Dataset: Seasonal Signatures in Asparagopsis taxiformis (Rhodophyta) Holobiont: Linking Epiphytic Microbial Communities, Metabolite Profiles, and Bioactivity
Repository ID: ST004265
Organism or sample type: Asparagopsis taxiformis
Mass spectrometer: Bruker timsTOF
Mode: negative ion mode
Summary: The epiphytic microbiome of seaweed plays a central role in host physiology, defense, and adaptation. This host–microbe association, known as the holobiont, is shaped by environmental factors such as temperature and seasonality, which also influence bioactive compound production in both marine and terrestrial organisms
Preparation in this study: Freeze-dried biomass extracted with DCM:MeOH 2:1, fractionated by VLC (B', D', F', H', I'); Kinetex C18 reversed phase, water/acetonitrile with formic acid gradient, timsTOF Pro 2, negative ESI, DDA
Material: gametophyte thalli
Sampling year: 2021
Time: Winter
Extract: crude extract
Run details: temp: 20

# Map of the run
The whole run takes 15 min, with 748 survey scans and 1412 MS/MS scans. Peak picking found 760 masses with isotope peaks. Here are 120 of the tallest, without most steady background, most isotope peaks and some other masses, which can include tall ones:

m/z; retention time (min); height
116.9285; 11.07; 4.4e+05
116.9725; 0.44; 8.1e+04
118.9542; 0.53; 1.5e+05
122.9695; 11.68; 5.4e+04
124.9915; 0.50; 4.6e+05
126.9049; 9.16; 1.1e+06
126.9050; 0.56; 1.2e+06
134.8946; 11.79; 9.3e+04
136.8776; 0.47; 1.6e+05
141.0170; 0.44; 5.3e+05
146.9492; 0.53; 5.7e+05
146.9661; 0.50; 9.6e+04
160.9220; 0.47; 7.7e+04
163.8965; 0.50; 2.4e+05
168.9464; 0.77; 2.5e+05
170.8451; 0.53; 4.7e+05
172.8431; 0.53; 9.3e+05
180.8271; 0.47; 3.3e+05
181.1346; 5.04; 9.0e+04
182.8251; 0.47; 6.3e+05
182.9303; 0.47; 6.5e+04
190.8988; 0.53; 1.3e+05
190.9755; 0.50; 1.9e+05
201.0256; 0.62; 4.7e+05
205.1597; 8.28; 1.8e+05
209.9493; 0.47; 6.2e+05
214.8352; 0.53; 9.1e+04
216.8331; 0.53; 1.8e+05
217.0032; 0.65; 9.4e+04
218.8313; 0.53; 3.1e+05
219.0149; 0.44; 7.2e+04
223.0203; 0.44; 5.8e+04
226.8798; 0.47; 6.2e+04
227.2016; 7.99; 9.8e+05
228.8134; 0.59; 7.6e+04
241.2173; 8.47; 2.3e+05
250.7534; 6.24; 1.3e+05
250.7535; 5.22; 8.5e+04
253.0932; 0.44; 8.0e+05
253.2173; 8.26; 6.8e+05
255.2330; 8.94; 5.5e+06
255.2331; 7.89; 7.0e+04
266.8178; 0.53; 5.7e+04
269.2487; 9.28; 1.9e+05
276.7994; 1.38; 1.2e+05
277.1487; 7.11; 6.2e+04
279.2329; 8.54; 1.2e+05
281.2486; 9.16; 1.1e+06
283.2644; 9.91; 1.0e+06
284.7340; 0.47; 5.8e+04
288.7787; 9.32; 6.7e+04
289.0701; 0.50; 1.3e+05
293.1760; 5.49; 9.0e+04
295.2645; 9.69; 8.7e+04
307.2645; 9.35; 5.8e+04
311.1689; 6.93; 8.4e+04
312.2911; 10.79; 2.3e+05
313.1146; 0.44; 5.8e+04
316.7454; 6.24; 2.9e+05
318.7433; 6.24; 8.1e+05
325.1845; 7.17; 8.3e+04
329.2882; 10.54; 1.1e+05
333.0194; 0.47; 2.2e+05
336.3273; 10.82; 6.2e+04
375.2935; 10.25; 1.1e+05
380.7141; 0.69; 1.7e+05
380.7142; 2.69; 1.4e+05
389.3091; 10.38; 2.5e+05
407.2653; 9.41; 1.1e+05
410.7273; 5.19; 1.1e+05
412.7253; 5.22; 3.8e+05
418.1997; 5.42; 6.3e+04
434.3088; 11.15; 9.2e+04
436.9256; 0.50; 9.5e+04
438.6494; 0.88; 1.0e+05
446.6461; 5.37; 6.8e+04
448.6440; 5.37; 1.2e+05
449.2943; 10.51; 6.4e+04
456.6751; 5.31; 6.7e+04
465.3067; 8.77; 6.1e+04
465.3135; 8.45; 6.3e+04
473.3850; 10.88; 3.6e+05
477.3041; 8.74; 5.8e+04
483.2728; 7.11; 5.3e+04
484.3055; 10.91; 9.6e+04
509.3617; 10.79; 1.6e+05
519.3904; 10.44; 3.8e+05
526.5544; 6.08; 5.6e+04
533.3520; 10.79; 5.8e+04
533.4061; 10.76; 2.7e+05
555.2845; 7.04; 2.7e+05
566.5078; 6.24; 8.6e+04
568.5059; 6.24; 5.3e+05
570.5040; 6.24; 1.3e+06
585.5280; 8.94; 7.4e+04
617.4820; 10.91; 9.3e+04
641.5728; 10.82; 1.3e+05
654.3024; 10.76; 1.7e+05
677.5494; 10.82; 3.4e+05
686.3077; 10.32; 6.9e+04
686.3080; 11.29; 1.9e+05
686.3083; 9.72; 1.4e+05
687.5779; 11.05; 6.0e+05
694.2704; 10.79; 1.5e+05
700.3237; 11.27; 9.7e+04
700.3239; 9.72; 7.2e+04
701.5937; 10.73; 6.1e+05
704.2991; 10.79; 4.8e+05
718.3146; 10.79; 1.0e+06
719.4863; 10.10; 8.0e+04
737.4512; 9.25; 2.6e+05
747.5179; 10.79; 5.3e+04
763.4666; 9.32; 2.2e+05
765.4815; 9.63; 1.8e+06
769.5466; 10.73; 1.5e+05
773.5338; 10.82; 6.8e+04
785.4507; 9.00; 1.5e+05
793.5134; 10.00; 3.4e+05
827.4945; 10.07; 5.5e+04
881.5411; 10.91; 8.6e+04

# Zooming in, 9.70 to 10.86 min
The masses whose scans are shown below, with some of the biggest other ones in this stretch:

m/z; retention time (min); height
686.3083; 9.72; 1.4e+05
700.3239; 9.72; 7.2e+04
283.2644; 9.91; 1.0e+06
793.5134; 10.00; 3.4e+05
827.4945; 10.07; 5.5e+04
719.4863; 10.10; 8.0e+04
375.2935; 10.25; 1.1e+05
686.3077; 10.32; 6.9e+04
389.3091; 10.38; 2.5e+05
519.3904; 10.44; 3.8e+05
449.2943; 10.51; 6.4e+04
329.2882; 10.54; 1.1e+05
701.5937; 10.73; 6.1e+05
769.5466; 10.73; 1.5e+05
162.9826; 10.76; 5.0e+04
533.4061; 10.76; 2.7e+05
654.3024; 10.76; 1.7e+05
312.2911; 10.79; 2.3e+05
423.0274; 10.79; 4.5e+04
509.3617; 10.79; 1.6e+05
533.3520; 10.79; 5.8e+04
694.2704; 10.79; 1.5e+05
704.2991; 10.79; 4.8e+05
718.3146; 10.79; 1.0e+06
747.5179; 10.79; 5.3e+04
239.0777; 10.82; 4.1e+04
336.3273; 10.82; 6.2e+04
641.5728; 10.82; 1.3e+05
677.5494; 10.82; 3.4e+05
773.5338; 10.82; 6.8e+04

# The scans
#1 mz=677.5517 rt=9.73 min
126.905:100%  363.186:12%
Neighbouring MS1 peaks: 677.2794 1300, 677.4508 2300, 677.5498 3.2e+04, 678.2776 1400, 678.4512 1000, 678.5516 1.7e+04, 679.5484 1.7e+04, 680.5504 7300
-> Likely inorganic or metal-containing ion. A better scan would help confirm this.

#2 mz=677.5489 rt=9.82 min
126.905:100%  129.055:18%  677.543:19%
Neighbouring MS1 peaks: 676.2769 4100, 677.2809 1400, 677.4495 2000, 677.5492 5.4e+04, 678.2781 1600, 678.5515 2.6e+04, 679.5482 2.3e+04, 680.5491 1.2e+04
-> Likely inorganic or metal-containing ion. A better scan would help confirm this.

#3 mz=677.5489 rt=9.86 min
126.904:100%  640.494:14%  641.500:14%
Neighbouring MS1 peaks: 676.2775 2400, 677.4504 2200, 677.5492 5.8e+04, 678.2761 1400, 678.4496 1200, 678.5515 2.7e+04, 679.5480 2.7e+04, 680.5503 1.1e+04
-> Likely inorganic or metal-containing ion. A better scan would help confirm this.

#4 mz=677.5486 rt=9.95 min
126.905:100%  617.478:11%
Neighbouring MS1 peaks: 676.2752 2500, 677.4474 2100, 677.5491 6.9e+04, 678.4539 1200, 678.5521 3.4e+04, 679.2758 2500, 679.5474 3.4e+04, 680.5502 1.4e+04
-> Likely inorganic or metal-containing ion. A better scan would help confirm this.

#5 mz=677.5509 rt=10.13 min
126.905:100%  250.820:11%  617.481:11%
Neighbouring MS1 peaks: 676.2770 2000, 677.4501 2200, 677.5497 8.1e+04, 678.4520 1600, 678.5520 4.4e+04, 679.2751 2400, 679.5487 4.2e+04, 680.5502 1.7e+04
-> Likely inorganic or metal-containing ion. A better scan would help confirm this.

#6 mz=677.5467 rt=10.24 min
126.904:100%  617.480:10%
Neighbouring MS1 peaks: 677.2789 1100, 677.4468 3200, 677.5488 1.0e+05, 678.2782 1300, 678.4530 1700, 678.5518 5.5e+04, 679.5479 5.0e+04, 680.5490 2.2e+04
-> Likely inorganic or metal-containing ion. A better scan would help confirm this.

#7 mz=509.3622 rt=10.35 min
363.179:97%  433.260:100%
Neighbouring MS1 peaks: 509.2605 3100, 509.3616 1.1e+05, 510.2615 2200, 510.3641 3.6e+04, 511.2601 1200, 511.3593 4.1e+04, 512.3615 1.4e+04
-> Ion formula probably C27H54ClO6-. Another ion of the same compound would help confirm this. Much of the strong signal is not assigned to this ion.

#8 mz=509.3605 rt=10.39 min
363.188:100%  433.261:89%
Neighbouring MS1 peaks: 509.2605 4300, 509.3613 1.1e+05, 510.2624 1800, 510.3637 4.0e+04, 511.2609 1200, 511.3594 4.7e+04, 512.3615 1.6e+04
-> Ion formula probably C27H54ClO6-. Another ion of the same compound would help confirm this. Much of the strong signal is not assigned to this ion.

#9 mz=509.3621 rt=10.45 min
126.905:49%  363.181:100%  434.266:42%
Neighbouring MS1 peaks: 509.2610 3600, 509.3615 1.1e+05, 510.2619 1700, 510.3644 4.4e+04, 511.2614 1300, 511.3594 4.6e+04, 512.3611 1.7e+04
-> Ion formula probably C33H49O4-. A better scan would help confirm this. Much of the strong signal is not assigned to this ion.

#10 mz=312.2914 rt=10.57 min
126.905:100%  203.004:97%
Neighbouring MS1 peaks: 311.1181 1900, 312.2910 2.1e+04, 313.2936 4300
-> The ion is C19H38NO2-. A better scan would help confirm this. Much of the strong signal is not assigned to this ion.

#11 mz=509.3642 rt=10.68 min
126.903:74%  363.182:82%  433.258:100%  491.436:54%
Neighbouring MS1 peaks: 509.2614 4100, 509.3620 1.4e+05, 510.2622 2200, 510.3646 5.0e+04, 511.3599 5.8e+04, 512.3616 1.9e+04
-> Ion formula probably C33H49O4-. A better scan would help confirm this. Much of the strong signal is not assigned to this ion.

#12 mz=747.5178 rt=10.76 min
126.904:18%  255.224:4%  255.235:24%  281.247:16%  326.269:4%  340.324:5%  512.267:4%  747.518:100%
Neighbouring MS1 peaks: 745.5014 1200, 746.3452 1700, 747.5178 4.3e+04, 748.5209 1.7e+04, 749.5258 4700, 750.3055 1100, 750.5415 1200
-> The ion is C40H76O10P-. A better scan would help confirm this.

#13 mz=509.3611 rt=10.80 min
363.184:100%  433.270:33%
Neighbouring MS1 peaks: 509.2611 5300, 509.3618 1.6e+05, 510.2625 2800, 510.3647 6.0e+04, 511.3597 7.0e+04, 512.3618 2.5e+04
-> Ion formula probably C27H54ClO6-. Another ion of the same compound would help confirm this. Much of the strong signal is not assigned to this ion.

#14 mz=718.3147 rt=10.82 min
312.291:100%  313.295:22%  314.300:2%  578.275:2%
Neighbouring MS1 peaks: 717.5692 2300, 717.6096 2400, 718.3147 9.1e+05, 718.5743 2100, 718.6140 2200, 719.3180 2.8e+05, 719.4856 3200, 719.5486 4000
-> C37H42F2N7O6- fits the precursor's mass; [M-H]- of C37H43F2N7O6. Structure not assigned.

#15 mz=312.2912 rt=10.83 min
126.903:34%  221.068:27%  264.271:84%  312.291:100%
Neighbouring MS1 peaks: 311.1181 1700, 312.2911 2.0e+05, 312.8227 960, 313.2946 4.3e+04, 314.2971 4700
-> Ion C19H38NO2-, likely [M-H]- of C19H39NO2; structure open. A better scan would help confirm this.
Candidates for C19H39NO2 [M-H]-, with the chance of each: CCCCCCCCCCCCCNC(CC(C)C)C(=O)O: 0.09; 2-aminononadecanoic acid, CCCCCCCCCCCCCCCCCC(N)C(=O)O: 0.05; octadecylcarbamic acid, CCCCCCCCCCCCCCCCCCNC(=O)O: 0.03; none of these: 0.83
Peaks: m/z 312.291 precursor; m/z 264.271 C18H34N-

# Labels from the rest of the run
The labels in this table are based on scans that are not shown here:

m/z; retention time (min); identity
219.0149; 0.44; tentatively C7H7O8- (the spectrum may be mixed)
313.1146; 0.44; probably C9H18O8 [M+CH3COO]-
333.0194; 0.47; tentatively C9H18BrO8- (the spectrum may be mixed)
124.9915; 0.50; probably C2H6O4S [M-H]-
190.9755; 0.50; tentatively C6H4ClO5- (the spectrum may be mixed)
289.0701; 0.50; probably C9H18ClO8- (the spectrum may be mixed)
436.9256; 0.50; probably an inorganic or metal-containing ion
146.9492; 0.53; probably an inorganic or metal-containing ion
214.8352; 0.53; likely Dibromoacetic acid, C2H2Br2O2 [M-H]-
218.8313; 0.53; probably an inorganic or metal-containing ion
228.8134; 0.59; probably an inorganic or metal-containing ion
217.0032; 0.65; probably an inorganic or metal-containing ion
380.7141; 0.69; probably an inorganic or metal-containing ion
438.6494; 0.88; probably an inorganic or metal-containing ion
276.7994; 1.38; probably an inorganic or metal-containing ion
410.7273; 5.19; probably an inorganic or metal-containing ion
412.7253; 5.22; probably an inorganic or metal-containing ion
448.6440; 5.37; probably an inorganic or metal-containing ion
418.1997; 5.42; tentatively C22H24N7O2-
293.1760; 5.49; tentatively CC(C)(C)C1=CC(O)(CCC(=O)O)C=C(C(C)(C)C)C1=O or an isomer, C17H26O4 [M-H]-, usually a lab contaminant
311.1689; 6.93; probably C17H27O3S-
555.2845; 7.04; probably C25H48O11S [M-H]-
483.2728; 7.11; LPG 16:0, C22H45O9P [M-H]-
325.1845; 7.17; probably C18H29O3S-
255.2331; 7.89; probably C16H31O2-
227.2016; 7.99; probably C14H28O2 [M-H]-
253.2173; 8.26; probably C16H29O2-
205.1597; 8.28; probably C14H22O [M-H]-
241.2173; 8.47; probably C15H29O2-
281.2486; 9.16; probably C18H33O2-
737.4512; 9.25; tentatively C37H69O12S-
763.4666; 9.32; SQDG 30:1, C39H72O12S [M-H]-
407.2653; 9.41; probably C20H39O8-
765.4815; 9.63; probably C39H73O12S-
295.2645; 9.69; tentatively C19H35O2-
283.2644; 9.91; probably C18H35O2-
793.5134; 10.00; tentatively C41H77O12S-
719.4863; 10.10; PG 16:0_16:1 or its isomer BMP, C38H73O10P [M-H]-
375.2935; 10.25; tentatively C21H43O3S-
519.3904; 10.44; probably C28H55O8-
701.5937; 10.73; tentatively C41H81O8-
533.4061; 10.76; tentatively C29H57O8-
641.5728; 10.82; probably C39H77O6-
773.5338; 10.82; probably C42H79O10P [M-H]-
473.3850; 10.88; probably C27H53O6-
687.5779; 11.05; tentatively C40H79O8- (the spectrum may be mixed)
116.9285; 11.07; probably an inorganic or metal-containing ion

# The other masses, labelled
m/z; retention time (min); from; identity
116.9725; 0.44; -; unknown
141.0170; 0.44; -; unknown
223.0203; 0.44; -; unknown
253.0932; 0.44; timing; probably [M-H]- of the molecule that gives 313.1146 (C9H18O8)
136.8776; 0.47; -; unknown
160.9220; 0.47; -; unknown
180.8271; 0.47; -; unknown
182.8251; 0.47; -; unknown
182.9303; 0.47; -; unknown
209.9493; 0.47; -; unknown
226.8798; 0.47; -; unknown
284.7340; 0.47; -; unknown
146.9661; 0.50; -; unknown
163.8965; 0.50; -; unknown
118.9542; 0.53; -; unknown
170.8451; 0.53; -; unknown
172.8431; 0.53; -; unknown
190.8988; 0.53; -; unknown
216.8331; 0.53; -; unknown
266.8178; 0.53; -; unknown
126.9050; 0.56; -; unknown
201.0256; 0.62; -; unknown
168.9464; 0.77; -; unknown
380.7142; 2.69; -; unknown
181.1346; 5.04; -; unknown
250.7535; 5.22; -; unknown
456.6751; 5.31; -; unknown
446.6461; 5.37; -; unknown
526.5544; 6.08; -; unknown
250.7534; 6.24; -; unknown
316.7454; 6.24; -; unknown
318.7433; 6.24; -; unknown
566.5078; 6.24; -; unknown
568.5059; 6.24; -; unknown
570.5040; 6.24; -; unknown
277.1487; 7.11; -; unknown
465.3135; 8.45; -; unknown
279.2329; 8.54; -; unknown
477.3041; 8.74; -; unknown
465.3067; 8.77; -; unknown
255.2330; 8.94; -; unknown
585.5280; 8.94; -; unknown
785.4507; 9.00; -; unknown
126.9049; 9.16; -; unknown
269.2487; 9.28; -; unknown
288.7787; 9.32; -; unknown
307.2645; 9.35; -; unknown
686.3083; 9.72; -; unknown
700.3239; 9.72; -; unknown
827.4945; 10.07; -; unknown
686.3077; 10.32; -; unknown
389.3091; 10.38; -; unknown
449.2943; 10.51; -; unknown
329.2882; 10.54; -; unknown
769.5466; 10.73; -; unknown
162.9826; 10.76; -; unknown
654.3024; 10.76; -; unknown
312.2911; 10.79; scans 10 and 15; probably C19H39NO2 [M-H]-
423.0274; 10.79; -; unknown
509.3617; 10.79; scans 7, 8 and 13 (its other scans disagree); tentatively C27H54ClO6- (the spectrum may be mixed)
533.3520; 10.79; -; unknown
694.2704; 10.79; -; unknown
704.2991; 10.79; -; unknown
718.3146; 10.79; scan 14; probably C37H43F2N7O6 [M-H]-
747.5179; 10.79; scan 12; probably C40H76O10P-
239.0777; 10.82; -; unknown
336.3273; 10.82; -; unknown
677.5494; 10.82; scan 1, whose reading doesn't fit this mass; unknown
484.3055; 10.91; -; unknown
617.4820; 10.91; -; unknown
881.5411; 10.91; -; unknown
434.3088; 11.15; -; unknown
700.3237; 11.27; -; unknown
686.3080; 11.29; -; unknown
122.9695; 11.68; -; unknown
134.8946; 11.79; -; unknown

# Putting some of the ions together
- At 0.44 min, 2 masses probably come from one molecule, C9H18O8: 313.1146 [M+CH3COO]- and 253.0932 [M-H]-.